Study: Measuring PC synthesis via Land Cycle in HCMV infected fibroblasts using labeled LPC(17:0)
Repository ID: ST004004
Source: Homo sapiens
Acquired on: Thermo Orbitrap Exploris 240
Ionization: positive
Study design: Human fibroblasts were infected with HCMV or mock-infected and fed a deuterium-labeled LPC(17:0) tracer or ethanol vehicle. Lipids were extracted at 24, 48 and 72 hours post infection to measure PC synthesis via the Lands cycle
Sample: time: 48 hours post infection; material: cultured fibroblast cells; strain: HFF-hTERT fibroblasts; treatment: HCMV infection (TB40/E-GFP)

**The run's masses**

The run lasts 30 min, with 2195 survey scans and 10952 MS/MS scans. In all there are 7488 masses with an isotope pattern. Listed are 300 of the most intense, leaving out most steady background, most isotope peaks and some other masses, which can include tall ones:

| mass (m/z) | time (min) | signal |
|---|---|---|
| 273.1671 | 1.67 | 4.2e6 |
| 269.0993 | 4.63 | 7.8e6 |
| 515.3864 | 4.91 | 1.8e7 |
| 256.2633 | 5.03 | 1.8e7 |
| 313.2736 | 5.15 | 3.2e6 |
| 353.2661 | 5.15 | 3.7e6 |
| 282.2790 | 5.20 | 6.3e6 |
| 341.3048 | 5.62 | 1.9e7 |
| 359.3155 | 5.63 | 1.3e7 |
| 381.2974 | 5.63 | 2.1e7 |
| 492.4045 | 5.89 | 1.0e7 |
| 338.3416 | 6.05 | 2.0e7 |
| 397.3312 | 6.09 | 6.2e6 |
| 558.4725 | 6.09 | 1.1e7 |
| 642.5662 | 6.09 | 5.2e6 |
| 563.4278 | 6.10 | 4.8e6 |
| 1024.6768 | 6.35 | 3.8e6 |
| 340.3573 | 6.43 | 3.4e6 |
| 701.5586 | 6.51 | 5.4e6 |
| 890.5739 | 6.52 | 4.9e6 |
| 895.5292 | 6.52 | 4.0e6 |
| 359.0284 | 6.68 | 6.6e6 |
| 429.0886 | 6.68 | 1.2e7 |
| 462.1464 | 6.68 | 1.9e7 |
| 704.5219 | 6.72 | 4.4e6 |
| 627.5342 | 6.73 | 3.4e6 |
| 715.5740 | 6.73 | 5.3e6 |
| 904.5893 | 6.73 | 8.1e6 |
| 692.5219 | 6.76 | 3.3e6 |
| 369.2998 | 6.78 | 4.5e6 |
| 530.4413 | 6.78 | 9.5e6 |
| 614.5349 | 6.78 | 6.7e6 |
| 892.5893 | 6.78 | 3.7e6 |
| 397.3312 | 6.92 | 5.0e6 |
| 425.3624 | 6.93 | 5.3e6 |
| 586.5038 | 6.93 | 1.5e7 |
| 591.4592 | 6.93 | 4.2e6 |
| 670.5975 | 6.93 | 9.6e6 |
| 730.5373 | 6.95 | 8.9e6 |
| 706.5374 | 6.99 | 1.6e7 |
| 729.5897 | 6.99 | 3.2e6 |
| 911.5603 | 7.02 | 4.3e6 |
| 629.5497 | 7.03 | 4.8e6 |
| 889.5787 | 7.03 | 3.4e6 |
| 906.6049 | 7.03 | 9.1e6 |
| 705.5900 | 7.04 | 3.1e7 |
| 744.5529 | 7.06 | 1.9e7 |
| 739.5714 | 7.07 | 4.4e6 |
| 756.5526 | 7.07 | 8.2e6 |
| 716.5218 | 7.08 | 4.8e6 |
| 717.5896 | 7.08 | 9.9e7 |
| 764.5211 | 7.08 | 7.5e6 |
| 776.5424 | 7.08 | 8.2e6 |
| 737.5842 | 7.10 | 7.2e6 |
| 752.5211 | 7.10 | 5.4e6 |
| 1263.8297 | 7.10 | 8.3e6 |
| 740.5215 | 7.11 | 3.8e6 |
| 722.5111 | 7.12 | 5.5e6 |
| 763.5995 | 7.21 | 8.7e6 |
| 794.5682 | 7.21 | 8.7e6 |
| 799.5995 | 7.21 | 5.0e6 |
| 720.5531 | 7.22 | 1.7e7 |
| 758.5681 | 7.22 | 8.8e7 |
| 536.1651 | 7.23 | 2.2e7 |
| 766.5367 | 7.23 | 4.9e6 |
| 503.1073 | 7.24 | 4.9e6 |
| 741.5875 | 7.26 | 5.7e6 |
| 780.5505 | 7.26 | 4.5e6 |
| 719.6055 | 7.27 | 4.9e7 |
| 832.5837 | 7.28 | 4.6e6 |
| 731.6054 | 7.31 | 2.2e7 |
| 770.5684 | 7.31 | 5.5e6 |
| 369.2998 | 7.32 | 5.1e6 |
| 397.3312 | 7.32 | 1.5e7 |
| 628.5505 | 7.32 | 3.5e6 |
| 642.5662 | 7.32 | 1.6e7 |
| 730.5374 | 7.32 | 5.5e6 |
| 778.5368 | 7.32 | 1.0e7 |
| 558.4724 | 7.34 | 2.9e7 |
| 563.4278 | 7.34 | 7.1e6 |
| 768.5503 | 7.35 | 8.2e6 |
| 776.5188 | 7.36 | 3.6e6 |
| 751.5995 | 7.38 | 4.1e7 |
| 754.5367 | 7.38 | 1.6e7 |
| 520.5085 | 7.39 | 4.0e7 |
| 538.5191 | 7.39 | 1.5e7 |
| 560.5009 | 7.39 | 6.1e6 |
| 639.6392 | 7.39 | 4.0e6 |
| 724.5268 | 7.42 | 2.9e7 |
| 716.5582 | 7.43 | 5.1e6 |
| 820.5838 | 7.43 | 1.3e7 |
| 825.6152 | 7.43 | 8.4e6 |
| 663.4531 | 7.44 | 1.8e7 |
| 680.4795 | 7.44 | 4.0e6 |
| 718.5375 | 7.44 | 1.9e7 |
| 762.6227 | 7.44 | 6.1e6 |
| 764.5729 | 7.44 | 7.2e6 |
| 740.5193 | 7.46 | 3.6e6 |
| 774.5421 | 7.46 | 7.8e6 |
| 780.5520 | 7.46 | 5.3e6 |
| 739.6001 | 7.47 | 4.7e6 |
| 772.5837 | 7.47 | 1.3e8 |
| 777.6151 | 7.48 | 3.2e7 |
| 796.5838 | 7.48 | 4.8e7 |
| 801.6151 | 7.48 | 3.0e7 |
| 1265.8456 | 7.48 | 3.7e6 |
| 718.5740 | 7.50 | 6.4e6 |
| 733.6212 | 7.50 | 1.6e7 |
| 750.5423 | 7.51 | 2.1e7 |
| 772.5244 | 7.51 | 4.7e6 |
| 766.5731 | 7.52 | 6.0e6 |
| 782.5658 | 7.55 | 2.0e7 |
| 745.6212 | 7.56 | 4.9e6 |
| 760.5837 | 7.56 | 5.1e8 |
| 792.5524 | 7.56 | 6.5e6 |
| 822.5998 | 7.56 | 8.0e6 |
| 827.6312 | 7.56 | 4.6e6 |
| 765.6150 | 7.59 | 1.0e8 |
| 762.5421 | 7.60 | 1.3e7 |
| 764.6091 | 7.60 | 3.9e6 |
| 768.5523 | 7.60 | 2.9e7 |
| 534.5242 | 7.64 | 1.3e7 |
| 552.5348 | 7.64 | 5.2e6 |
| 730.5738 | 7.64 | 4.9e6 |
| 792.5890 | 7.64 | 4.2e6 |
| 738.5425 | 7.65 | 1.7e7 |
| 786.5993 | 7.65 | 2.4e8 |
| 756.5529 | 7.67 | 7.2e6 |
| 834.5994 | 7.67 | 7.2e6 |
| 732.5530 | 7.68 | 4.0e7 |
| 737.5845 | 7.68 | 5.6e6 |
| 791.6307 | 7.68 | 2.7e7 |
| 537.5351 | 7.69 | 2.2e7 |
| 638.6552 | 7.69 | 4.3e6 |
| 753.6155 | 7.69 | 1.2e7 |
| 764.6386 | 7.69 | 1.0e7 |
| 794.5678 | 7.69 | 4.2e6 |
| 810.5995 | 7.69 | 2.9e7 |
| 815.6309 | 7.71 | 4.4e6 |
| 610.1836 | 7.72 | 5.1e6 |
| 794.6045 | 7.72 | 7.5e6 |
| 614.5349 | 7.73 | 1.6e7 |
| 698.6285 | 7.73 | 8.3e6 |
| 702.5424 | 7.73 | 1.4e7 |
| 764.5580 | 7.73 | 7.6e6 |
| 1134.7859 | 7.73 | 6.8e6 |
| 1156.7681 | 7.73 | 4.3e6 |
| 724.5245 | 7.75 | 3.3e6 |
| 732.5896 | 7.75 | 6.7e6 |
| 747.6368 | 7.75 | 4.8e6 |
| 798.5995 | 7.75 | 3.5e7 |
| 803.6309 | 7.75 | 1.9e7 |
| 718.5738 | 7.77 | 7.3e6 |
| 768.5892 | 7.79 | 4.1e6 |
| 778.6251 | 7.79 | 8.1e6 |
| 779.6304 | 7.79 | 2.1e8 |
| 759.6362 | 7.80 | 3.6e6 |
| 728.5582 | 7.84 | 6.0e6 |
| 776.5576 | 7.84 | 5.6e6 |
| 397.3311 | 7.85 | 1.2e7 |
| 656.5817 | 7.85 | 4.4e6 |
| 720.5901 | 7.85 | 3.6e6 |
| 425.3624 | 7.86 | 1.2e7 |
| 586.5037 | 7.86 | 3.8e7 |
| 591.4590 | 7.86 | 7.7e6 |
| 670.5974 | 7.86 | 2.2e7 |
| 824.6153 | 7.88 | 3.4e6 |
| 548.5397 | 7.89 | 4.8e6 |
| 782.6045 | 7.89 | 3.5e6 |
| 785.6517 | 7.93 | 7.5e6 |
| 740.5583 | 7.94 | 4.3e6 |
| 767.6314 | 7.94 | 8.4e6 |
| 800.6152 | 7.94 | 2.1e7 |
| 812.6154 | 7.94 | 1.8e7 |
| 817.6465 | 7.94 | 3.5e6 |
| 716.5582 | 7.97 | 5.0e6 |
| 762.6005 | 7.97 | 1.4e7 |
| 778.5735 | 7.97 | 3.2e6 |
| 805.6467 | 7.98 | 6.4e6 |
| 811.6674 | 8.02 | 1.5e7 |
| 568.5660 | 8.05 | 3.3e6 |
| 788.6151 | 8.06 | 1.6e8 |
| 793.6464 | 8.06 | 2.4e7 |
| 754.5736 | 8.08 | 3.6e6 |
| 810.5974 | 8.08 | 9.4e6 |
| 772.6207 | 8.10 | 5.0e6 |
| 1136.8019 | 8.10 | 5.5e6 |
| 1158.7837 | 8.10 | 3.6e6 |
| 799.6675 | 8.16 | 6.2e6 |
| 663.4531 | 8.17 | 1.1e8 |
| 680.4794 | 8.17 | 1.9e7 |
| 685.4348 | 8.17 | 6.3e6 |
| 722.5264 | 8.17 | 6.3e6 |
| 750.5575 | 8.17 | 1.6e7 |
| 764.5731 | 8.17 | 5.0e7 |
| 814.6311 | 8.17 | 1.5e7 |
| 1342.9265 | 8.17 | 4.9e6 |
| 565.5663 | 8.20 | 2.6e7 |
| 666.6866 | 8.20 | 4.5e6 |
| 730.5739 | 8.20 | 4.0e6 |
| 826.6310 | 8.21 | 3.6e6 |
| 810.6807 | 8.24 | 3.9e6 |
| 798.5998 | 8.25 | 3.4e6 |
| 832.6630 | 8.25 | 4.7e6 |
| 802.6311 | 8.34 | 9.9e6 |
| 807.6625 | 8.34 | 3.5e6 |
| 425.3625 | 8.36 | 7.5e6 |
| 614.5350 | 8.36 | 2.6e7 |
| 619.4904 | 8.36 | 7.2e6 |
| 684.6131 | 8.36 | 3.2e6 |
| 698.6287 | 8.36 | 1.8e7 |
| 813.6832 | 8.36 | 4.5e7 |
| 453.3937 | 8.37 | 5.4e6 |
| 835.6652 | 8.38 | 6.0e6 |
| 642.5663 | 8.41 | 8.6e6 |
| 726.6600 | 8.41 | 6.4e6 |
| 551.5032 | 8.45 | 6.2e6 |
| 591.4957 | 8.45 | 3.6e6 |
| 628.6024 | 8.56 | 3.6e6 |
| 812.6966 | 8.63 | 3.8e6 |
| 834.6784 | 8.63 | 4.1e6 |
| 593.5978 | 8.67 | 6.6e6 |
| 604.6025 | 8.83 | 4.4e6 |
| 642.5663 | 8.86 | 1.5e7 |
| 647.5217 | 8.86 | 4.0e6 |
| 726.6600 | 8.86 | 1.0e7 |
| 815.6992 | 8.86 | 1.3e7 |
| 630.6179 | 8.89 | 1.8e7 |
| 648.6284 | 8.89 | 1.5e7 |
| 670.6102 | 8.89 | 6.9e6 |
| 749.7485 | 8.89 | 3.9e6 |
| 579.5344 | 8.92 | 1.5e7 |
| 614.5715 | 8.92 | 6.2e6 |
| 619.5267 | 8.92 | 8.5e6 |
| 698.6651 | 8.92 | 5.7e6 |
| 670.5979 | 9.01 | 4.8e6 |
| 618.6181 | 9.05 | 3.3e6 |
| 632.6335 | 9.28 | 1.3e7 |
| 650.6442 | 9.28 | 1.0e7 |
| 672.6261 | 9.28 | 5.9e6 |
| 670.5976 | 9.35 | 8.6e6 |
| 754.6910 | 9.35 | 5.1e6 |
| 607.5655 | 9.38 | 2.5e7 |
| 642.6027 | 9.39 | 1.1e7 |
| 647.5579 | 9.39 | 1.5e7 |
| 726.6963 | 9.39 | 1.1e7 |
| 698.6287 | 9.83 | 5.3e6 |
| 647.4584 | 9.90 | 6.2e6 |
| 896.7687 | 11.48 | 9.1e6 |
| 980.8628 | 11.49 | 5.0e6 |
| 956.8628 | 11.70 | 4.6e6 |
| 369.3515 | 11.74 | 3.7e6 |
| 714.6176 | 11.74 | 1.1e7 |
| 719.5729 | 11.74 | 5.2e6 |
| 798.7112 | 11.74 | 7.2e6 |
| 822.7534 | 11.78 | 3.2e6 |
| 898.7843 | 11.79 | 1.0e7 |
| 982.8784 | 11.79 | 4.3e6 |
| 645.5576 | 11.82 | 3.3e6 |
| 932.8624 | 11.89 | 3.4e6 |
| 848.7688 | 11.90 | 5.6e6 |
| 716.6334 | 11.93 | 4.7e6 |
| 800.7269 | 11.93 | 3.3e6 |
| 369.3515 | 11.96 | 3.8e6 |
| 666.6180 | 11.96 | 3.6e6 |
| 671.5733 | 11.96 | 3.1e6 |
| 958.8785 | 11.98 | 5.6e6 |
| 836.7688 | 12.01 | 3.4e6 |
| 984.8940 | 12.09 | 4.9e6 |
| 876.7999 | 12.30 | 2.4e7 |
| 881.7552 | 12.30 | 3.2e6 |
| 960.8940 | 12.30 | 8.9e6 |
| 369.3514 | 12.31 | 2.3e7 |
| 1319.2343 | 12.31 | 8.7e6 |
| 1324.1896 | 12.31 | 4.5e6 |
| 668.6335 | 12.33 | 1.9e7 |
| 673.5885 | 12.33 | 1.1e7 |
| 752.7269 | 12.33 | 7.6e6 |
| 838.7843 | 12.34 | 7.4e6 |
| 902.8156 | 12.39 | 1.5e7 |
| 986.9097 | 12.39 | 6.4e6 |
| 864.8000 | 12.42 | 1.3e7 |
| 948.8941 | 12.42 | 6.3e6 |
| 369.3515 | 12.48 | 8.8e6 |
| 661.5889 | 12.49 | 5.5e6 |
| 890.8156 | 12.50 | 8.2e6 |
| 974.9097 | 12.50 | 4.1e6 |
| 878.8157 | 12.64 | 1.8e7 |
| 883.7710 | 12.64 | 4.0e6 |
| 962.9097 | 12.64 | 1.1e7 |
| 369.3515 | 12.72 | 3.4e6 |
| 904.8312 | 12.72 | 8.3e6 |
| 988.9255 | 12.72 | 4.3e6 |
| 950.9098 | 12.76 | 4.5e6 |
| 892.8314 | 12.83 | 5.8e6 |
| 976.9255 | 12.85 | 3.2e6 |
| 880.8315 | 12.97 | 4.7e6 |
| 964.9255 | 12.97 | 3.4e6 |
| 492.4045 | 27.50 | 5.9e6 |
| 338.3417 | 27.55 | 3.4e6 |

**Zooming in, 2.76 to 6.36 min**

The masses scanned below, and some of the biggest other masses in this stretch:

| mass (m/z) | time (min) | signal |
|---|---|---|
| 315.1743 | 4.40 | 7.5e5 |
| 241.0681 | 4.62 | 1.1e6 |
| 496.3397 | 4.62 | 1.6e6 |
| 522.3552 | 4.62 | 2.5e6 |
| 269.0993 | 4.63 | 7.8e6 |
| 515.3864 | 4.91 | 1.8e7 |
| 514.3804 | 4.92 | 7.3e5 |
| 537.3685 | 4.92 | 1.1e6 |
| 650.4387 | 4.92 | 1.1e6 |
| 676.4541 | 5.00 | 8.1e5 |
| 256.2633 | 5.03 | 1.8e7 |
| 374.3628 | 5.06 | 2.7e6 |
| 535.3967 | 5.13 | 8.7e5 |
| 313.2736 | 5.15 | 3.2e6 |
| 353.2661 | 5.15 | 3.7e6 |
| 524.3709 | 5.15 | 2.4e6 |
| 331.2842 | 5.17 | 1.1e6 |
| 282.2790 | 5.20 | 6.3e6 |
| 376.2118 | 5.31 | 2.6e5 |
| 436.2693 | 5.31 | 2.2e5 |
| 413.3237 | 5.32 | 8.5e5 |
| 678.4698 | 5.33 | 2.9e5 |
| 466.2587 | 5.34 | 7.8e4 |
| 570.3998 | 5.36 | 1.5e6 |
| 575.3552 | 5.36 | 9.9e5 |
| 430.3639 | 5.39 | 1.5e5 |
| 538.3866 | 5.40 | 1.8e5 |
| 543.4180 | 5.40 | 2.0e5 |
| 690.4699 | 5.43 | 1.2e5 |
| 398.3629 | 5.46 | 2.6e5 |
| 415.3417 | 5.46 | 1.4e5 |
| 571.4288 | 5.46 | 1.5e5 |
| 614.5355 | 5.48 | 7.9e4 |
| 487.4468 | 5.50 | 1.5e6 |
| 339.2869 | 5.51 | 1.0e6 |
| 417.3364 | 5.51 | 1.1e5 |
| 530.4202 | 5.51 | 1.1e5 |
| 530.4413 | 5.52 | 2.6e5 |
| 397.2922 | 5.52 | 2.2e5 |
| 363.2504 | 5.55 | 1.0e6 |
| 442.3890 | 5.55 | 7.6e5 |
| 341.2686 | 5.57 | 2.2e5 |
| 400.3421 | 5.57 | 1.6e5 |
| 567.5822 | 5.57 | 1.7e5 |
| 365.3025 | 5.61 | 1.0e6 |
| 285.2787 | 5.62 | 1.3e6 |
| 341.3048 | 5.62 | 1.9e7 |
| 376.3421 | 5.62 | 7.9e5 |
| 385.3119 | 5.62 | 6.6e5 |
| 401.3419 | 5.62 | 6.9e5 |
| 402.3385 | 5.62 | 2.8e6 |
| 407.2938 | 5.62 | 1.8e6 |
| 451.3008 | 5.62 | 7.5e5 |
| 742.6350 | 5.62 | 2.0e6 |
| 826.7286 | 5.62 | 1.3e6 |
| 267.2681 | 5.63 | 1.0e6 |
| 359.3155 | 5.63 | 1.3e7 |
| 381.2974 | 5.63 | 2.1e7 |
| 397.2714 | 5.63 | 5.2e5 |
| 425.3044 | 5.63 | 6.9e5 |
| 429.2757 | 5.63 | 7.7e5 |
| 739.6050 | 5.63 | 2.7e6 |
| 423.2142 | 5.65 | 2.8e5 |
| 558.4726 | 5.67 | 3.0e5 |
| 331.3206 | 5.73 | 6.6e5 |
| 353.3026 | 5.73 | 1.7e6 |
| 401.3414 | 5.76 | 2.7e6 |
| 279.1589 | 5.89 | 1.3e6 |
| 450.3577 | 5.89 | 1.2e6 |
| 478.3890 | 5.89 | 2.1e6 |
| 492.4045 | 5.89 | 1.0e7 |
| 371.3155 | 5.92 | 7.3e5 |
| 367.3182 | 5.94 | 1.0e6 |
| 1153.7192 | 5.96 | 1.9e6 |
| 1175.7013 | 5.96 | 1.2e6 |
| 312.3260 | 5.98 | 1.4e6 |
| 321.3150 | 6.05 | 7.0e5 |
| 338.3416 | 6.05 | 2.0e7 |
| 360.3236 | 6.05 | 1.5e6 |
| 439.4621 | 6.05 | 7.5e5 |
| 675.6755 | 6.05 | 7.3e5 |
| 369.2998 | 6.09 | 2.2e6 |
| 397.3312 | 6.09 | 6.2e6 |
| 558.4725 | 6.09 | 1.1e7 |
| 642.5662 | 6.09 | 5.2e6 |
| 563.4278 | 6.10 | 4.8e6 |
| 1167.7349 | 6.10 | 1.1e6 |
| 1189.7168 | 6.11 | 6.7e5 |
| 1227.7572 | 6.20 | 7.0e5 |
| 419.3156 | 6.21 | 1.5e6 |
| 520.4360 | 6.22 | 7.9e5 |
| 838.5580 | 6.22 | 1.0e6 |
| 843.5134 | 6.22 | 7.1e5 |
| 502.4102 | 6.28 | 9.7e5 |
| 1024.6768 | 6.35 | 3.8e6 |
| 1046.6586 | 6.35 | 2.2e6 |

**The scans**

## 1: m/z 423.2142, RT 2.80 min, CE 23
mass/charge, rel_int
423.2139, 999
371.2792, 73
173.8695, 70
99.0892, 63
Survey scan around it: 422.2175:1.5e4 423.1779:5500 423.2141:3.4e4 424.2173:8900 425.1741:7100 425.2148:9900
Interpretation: Tentative composition C24H32NaO5+. Another ion of the same compound would help confirm this.

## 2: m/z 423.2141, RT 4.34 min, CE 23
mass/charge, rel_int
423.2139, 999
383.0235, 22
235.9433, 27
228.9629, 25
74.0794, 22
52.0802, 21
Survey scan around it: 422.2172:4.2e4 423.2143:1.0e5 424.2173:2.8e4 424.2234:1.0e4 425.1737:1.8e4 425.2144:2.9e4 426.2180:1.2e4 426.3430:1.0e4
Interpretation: Tentative composition C24H32NaO5+. Another ion of the same compound would help confirm this.

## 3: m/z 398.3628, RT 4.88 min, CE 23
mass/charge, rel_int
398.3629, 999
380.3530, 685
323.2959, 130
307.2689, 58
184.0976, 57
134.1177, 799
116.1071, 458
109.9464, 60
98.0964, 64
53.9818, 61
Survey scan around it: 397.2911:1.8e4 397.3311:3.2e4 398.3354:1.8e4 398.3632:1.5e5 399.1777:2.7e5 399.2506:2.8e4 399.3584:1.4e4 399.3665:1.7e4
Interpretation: Tentatively the lipid FA 18:1 amide of diisopropanolamine (C24H47NO3, [M+H]+).
Peak formulas, by exact mass:
98.0964 C6H12N+
116.1071 C6H14NO+
134.1177 C6H16NO2+
380.3530 C24H46NO2+ (H2O lost)
398.3629 C24H48NO3+ (precursor)

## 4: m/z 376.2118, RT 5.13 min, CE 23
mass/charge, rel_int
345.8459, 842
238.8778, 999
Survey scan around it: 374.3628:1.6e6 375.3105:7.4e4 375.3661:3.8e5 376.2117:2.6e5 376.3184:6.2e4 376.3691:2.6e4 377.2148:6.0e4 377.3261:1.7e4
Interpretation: Tentative composition C21H30NO5+. A better scan would help confirm this.

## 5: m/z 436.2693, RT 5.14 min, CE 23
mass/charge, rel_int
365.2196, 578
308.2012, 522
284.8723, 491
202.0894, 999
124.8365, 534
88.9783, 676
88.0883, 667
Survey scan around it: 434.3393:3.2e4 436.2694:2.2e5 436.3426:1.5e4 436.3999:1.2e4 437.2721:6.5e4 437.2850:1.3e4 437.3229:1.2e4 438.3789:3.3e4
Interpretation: Tentative composition C24H38NO6+. A better scan would help confirm this. Much of the strong signal is not assigned to this ion.

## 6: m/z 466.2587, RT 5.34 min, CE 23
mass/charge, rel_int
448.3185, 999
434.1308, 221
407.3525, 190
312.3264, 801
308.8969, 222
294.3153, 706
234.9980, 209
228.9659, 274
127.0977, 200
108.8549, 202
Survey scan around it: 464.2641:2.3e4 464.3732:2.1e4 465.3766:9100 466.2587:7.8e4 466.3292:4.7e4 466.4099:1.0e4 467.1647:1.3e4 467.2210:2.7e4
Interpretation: No annotation.

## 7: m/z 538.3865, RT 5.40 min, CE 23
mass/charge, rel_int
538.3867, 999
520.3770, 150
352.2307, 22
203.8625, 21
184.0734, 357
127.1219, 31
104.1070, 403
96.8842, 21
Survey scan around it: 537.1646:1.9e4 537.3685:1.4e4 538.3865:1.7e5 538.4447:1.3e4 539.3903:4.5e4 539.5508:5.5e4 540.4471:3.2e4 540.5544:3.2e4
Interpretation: LPC 19:0, C27H56NO7P, [M+H]+; lysophosphatidylcholine by its class-specific fragments. The spectrum gives chain length, not branching or attachment site.
Peak formulas, by exact mass:
104.1070 C5H14NO+
184.0734 C5H15NO4P+
520.3770 C27H55NO6P+ (H2O lost)
538.3867 C27H57NO7P+ (precursor)

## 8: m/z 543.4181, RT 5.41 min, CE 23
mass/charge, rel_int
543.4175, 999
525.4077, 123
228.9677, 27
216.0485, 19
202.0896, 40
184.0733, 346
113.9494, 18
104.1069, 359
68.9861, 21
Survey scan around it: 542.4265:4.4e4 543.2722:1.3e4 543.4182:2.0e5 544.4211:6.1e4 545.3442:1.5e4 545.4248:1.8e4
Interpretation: Neutral losses: H2O to 525.4077. Ranked ion formulas (unconfirmed): C30H59N2O4S+, score 0.82. The first would be C30H58N2O4S as [M+H]+. If C30H59N2O4S+: assigned product ions: 525.4077 C30H57N2O3S+, 202.0896 C9H16NO2S+, 104.1069 C5H14NO+.

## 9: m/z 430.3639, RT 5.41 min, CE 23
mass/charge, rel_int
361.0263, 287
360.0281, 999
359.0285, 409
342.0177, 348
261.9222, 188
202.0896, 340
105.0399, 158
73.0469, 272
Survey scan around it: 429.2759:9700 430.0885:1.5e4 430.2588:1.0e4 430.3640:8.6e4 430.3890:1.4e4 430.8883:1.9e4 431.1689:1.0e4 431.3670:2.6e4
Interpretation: Tentative composition C26H49NNaO2+. Another ion of the same compound would help confirm this. Much of the strong signal is not assigned to this ion.

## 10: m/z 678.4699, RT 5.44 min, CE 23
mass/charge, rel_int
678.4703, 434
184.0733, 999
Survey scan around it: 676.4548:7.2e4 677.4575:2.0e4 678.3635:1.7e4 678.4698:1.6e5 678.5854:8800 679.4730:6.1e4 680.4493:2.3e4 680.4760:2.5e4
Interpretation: Tentative composition C35H69NO9P+.
Peak formulas, by exact mass:
184.0733 C5H15NO4P+
678.4703 C35H69NO9P+ (precursor)

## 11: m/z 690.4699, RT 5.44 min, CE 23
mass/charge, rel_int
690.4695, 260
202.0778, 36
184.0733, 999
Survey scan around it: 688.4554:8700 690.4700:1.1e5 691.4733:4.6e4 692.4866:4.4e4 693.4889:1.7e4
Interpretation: Tentatively the lipid PS 30:0 (C36H70NO10P, [M+H-H2O]+).
Peak formulas, by exact mass:
184.0733 C5H15NO4P+
690.4695 C36H69NO9P+ (precursor)

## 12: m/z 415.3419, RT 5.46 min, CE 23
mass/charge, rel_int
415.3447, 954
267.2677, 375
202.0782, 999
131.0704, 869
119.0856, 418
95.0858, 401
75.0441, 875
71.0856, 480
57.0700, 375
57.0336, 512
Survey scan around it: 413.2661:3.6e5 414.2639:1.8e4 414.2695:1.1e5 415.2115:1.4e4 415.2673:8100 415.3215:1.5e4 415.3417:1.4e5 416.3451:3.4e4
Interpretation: No confident match or formula.

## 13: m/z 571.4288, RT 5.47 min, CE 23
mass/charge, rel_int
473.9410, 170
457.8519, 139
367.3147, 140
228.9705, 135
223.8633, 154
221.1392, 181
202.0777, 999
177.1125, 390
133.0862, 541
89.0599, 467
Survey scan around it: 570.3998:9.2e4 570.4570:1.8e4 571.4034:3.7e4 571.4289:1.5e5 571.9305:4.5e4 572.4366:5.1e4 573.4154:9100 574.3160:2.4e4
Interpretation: Not annotated.

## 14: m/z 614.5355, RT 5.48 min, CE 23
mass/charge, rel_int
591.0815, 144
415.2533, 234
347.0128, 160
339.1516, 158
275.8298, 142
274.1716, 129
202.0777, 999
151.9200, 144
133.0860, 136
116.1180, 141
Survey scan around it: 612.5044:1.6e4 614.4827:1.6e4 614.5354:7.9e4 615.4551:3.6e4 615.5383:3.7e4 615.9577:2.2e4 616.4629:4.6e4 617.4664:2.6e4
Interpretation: The ion is C36H72NO6+. A better scan would help confirm this.

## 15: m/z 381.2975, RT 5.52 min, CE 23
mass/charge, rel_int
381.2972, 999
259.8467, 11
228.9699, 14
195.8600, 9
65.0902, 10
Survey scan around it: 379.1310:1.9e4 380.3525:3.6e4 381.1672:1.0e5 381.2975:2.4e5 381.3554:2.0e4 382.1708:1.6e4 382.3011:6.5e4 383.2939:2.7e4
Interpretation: Tentative composition C21H42NaO4+. Another ion of the same compound would help confirm this.

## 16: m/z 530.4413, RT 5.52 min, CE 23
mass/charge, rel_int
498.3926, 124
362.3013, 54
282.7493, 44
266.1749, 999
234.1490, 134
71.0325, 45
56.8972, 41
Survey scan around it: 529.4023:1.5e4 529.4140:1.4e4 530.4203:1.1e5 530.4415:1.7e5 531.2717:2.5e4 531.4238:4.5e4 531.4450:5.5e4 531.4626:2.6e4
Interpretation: Tentative composition C30H60NO6+.
Peak formulas, by exact mass:
234.1490 C14H20NO2+
266.1749 C15H24NO3+

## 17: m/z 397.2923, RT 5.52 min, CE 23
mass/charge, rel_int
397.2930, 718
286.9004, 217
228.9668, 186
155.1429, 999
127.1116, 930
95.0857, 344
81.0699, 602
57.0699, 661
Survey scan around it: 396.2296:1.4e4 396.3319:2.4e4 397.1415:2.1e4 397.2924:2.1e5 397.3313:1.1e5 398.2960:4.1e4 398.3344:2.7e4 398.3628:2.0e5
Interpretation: Tentative composition C23H41O5+.
Peak formulas, by exact mass:
57.0699 C4H9+
81.0699 C6H9+
95.0857 C7H11+
127.1116 C8H15O+
155.1429 C10H19O+
397.2930 C23H41O5+ (precursor)

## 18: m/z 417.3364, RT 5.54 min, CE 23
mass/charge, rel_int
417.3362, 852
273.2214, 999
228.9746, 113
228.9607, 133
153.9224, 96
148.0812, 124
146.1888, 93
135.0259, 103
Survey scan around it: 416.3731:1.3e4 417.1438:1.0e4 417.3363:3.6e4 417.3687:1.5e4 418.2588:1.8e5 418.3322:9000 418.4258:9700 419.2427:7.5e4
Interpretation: [M+H]+ of C27H44O3; best candidate, uncertain: Tigogenin, CC1CCC2(OC1)OC1CC3C4CCC5CC(O)CCC5(C)C4CCC3(C)C1C2C. Class: Steroids and steroid derivatives.
Peak formulas, by exact mass:
273.2214 C19H29O+
417.3362 C27H45O3+ (precursor)
Candidates for C27H44O3 [M+H]+, with the chance of each:
Tigogenin, CC1CCC2(OC1)OC1CC3C4CCC5CC(O)CCC5(C)C4CCC3(C)C1C2C: 52%
CC1=C(CCC(C)CO)OC2CC3C4CCC5CC(O)CCC5(C)C4CCC3(C)C12: 5%
CC1CCC2(OC1)OC1CC3C4CCC5CCCCC5(C)C4CC(O)C3(C)C1C2C: 4%
CC1COC(C2OC3CC4C5CCC6CC(O)CCC6(C)C5CCC4(C)C3C2C)C1: 3%
something else: 36%

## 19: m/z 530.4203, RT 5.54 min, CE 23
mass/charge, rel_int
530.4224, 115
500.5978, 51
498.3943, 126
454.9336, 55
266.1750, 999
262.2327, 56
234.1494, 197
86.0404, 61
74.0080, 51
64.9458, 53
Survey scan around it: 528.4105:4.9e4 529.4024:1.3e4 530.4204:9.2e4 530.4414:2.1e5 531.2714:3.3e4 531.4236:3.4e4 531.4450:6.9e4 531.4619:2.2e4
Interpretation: Ranked ion formulas (unconfirmed): C33H56NO4+, score 0.56. If C33H56NO4+: peaks explained: 498.3943 C32H52NO3+, 266.1750 C15H24NO3+, 234.1494 C14H20NO2+. The spectrum may be mixed.

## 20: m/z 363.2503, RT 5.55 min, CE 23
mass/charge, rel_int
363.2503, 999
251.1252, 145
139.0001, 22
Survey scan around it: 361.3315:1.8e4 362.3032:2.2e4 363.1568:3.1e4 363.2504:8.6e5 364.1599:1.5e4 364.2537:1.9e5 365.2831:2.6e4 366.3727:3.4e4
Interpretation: The ion is C20H36NaO4+. Class: Fatty Acyls.
Peak formulas, by exact mass:
139.0001 C4H4NaO4+
251.1252 C12H20NaO4+
363.2503 C20H36NaO4+ (precursor)
Candidates for C20H36O4 [M+Na]+, with the chance of each:
Bis(2-ethylhexyl), CCCCC(CC)COC(=O)C=CC(=O)OCC(CC)CCCC: 21%
something else: 79%

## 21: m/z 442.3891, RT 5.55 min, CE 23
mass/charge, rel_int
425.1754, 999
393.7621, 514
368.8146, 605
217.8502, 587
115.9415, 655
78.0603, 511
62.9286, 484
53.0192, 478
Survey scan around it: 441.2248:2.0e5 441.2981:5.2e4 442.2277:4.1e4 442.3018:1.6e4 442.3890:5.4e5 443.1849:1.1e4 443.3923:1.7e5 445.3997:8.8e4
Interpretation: Tentative composition C26H52NO4+.

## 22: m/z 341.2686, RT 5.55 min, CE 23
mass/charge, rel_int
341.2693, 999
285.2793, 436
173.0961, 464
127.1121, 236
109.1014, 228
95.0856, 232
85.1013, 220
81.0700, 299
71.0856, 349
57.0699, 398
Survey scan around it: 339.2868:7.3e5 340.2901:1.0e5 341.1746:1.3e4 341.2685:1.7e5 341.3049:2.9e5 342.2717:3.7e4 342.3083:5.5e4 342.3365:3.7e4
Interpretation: Tentative composition C20H37O4+. The spectrum may be mixed.
Peak formulas, by exact mass:
57.0699 C4H9+
71.0856 C5H11+
81.0700 C6H9+
85.1013 C6H13+
95.0856 C7H11+
109.1014 C8H13+
127.1121 C8H15O+
173.0961 C12H13O+
285.2793 C18H37O2+ (C2O2 lost)
341.2693 C20H37O4+ (precursor)

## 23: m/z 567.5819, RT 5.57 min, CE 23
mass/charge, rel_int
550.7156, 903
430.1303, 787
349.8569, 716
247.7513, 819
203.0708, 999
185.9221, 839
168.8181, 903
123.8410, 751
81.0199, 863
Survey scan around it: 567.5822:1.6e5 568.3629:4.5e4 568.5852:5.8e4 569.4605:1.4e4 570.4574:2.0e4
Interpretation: Likely inorganic or metal-containing ion.

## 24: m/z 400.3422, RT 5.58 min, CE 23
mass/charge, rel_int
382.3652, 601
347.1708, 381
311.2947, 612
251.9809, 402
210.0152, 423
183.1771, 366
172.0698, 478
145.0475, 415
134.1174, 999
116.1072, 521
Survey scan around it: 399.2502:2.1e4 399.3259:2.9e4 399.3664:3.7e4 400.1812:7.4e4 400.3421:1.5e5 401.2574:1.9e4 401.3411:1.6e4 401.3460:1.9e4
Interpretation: Tentative composition C23H46NO4+.

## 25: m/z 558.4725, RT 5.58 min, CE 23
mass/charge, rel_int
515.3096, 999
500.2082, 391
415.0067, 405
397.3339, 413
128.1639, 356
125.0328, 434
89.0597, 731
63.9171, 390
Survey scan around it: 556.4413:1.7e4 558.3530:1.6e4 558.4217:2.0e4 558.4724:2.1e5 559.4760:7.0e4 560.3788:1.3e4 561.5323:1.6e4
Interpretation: The ion is C32H64NO6+. A better scan would help confirm this.

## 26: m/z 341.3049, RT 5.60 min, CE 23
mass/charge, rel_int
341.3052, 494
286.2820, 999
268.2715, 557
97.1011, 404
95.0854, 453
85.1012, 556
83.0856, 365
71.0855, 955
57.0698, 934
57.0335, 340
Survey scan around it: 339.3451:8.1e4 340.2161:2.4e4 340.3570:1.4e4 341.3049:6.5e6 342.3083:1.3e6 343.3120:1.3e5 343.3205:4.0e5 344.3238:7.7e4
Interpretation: The ion is C21H41O3+.
Peak formulas, by exact mass:
57.0335 C3H5O+
57.0698 C4H9+
71.0855 C5H11+
83.0856 C6H11+
85.1012 C6H13+
95.0854 C7H11+
97.1011 C7H13+
341.3052 C21H41O3+ (precursor)

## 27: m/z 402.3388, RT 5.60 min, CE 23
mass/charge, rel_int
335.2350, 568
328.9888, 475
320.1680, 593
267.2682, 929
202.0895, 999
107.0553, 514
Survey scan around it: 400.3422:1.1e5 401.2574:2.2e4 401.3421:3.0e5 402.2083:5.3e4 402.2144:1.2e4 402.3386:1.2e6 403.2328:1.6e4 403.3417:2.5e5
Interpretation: Tentative composition C23H46NO4+. What was isolated is the M+2 isotope of that ion.

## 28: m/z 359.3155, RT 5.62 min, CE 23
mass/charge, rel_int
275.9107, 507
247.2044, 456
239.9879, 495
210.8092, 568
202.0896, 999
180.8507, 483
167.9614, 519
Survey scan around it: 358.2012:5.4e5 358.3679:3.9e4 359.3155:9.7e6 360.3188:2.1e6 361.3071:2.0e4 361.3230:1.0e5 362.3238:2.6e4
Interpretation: Elutes with scan 15, and the two masses fit one molecule, C21H42O4, as [M+Na]+ there and [M+H]+ here. That would make the ion C21H43O4+.

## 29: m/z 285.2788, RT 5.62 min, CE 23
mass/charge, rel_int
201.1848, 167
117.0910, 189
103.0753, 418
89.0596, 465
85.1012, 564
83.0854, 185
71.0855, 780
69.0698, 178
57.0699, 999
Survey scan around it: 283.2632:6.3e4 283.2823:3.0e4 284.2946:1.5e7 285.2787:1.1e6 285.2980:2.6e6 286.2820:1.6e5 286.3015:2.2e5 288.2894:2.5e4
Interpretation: [M+H]+ of C18H36O2; probably stearic acid, CCCCCCCCCCCCCCCCCC(=O)O or a near isomer. Class: Fatty Acyls. The spectrum may be mixed.
Peak formulas, by exact mass:
57.0699 C4H9+
69.0698 C5H9+
71.0855 C5H11+
83.0854 C6H11+
85.1012 C6H13+
103.0753 C5H11O2+
117.0910 C6H13O2+
201.1848 C12H25O2+ (C6H12 lost)
Candidates for C18H36O2 [M+H]+, with the chance of each:
stearic acid, CCCCCCCCCCCCCCCCCC(=O)O: 25%
ethyl hexadecanoate, CCCCCCCCCCCCCCCC(=O)OCC: 6%
something else: 69%

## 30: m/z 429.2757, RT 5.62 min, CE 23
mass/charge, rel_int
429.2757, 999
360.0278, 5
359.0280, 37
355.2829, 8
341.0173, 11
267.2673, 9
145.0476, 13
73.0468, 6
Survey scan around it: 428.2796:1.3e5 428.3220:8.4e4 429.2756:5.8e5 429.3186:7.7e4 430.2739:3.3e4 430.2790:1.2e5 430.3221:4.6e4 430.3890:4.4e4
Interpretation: Likely siloxane background ion.

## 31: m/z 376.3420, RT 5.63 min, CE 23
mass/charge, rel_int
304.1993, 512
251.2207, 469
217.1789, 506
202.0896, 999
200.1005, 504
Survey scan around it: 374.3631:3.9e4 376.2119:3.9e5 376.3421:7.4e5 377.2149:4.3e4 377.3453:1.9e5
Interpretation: Comes out with scan 15, and together they fit one molecule, C21H42O4, as [M+Na]+ there and [M+NH4]+ here. The ion is then C21H46NO4+.

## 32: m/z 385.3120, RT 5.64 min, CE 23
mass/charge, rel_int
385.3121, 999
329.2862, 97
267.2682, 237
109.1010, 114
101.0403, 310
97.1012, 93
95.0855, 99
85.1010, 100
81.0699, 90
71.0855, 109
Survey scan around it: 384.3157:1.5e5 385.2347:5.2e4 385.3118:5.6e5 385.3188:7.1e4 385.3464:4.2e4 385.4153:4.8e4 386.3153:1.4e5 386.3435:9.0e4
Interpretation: No confident match or formula.

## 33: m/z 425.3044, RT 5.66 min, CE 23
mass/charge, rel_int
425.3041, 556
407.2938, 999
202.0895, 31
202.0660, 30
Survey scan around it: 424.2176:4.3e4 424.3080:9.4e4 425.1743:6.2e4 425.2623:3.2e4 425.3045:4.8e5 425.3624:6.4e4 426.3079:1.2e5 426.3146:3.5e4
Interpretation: Tentative composition C28H41O3+.
Peak formulas, by exact mass:
407.2938 C28H39O2+ (H2O lost)
425.3041 C28H41O3+ (precursor)

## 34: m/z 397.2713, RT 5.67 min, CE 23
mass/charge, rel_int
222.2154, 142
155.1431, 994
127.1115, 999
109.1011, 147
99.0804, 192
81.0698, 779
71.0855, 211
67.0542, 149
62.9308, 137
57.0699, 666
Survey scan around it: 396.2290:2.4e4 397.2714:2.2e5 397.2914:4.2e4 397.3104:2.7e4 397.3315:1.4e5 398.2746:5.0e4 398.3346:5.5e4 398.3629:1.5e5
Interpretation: Appears at about the same time as scan 15, and the two masses fit one molecule, C21H42O4, as [M+Na]+ there and [M+K]+ here. The ion is then C21H42KO4+.
Peak formulas, by exact mass:
57.0699 C4H9+
67.0542 C5H7+
71.0855 C5H11+
81.0698 C6H9+
99.0804 C6H11O+
109.1011 C8H13+
127.1115 C8H15O+
155.1431 C10H19O+

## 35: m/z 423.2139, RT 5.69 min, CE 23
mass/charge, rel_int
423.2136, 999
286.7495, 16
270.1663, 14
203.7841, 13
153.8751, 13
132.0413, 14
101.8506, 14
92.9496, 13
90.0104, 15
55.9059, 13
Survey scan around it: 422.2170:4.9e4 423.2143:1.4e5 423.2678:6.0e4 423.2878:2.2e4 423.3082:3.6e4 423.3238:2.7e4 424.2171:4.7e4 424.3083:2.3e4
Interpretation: Tentative composition C24H32NaO5+. Another ion of the same compound would help confirm this. The spectrum may be mixed.

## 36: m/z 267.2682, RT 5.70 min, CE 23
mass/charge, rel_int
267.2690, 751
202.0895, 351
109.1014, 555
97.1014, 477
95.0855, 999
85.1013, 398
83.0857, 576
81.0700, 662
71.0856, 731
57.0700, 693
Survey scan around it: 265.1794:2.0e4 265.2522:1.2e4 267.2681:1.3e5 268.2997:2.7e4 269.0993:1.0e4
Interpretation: The ion is C18H35O+.
Peak formulas, by exact mass:
57.0700 C4H9+
71.0856 C5H11+
81.0700 C6H9+
83.0857 C6H11+
85.1013 C6H13+
95.0855 C7H11+
97.1014 C7H13+
109.1014 C8H13+
267.2690 C18H35O+ (precursor)

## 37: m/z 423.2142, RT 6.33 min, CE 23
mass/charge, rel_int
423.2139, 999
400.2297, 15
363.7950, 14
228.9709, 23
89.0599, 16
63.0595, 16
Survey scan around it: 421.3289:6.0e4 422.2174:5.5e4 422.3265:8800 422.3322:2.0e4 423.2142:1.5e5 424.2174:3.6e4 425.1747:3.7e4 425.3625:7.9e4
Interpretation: Tentative composition C24H32NaO5+. Another ion of the same compound would help confirm this.

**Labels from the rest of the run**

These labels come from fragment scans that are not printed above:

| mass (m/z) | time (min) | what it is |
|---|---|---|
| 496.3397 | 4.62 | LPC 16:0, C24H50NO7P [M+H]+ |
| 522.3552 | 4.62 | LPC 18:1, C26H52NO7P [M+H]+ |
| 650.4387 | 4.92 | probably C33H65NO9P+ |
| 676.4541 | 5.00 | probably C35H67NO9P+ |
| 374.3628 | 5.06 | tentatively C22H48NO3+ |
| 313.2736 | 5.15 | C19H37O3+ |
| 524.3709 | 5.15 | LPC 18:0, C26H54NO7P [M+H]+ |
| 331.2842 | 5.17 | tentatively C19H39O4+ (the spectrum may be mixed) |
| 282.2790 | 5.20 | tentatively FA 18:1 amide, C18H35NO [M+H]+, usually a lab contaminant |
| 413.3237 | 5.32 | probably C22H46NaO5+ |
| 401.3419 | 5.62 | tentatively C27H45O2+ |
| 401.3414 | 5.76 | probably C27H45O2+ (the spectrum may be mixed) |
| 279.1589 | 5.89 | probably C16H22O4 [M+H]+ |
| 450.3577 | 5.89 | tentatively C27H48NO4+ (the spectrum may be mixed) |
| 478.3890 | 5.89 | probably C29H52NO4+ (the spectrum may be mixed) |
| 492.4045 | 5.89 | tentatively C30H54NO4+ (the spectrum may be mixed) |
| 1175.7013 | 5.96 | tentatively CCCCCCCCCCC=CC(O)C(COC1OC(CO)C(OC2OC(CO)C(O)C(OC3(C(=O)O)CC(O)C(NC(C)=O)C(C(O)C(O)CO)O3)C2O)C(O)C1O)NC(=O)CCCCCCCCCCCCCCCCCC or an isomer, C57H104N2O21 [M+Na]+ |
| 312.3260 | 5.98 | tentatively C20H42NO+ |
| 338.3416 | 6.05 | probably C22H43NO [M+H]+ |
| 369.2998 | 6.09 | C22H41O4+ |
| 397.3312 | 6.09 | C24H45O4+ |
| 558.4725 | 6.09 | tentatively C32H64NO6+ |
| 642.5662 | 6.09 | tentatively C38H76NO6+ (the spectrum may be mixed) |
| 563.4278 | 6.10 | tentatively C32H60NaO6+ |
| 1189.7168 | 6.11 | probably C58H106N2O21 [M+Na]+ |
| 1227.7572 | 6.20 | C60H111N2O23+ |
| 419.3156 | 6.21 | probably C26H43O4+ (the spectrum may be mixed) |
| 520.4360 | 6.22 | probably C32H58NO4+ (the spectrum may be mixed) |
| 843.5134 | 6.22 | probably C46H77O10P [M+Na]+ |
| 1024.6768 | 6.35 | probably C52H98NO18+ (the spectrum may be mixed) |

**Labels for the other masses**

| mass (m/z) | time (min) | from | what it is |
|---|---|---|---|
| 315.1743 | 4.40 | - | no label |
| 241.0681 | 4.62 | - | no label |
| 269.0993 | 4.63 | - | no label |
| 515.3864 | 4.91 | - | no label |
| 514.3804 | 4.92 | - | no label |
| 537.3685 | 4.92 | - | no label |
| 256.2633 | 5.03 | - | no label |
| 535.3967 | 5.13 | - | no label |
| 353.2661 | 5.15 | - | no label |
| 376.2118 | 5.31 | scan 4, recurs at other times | tentatively C21H30NO5+ (perhaps background, or a peak's tail) |
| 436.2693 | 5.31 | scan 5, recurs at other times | tentatively C24H38NO6+ (the spectrum may be mixed) (perhaps background, or a peak's tail) |
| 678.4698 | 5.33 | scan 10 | tentatively C35H69NO9P+ |
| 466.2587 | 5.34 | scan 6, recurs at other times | no label (perhaps background, or a peak's tail) |
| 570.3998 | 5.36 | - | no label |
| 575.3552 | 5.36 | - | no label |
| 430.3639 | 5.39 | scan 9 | tentatively C26H49NNaO2+ (the spectrum may be mixed) |
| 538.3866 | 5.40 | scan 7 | LPC 19:0, C27H56NO7P [M+H]+ |
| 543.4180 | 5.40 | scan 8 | no label |
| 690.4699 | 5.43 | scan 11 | tentatively PS 30:0, C36H70NO10P [M+H-H2O]+ |
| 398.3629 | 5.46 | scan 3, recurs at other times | tentatively FA 18:1 amide of diisopropanolamine, C24H47NO3 [M+H]+, usually a lab contaminant (perhaps background, or a peak's tail) |
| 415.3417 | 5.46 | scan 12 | no label |
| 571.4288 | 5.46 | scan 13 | no label |
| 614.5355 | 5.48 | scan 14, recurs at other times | probably C36H72NO6+ (perhaps background, or a peak's tail) |
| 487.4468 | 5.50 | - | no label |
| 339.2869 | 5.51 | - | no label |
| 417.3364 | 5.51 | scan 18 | tentatively Tigogenin, C27H44O3 [M+H]+ |
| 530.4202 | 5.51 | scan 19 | no label |
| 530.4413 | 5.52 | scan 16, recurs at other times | tentatively C30H60NO6+ (perhaps background, or a peak's tail) |
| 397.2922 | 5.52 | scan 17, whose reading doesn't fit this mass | no label |
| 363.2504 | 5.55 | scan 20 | C20H36NaO4+ |
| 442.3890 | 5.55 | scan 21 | tentatively C26H52NO4+ |
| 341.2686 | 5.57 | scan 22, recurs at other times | tentatively C20H37O4+ (the spectrum may be mixed) (perhaps background, or a peak's tail) |
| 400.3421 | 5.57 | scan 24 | tentatively C23H46NO4+ |
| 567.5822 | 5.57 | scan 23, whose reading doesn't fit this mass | no label |
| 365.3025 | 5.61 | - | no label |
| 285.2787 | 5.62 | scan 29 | likely stearic acid or an isomer, C18H36O2 [M+H]+ (the spectrum may be mixed) |
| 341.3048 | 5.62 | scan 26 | C21H41O3+ |
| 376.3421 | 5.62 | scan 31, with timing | probably [M+NH4]+ of the molecule that gives 381.2974 (tentatively C21H42O4) |
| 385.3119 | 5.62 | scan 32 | no label |
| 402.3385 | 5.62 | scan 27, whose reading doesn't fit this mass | no label |
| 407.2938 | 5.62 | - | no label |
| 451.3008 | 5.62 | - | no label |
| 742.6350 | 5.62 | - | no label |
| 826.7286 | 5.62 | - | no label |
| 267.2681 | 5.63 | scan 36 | C18H35O+ |
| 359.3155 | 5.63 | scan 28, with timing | probably [M+H]+ of the molecule that gives 381.2974 (tentatively C21H42O4) |
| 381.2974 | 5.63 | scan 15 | tentatively C21H42NaO4+, which with 359.3155, 376.3421, 397.2714 and 739.6050 fits [M+Na]+ of C21H42O4 |
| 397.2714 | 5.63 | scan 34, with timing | probably [M+K]+ of the molecule that gives 381.2974 (tentatively C21H42O4) |
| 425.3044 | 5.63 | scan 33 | tentatively C28H41O3+ |
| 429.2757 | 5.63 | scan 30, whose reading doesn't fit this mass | no label |
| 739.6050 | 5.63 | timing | probably [2M+Na]+ of the molecule that gives 381.2974 (tentatively C21H42O4) |
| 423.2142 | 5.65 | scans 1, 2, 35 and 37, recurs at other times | tentatively C24H32NaO5+ (perhaps background, or a peak's tail) |
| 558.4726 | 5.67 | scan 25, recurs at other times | probably C32H64NO6+ (perhaps background, or a peak's tail) |
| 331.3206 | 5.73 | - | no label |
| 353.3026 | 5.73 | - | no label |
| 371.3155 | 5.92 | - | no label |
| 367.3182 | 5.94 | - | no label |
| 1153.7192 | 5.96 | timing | probably [M+H]+ of the molecule that gives 1175.7013 (C57H104N2O21) |
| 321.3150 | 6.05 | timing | probably [M+H-NH3]+ of the molecule that gives 338.3416 (C22H43NO) |
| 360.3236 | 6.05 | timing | probably [M+Na]+ of the molecule that gives 338.3416 (C22H43NO) |
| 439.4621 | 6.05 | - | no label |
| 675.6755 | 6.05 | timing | probably [2M+H]+ of the molecule that gives 338.3416 (C22H43NO) |
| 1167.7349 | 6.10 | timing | probably [M+H]+ of the molecule that gives 1189.7168 (C58H106N2O21) |
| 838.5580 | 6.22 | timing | probably [M+NH4]+ of the molecule that gives 843.5134 (C46H77O10P) |
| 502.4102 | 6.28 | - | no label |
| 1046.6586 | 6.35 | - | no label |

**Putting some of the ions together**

- At 5.63 min, 5 masses probably come from one molecule, C21H42O4: 381.2974 [M+Na]+, 359.3155 [M+H]+, 376.3421 [M+NH4]+, 397.2714 [M+K]+ and 739.6050 [2M+Na]+.
- At 5.96 min, 2 masses probably come from one molecule, tentatively CCCCCCCCCCC=CC(O)C(COC1OC(CO)C(OC2OC(CO)C(O)C(OC3(C(=O)O)CC(O)C(NC(C)=O)C(C(O)C(O)CO)O3)C2O)C(O)C1O)NC(=O)CCCCCCCCCCCCCCCCCC or an isomer (C57H104N2O21): 1175.7013 [M+Na]+ and 1153.7192 [M+H]+.
- At 6.05 min, 4 masses probably come from one molecule, C22H43NO: 338.3416 [M+H]+, 360.3236 [M+Na]+, 675.6755 [2M+H]+ and 321.3150 [M+H-NH3]+.
- At 6.11 min, 2 masses probably come from one molecule, C58H106N2O21: 1189.7168 [M+Na]+ and 1167.7349 [M+H]+.
- At 6.22 min, 2 masses probably come from one molecule, C46H77O10P: 843.5134 [M+Na]+ and 838.5580 [M+NH4]+.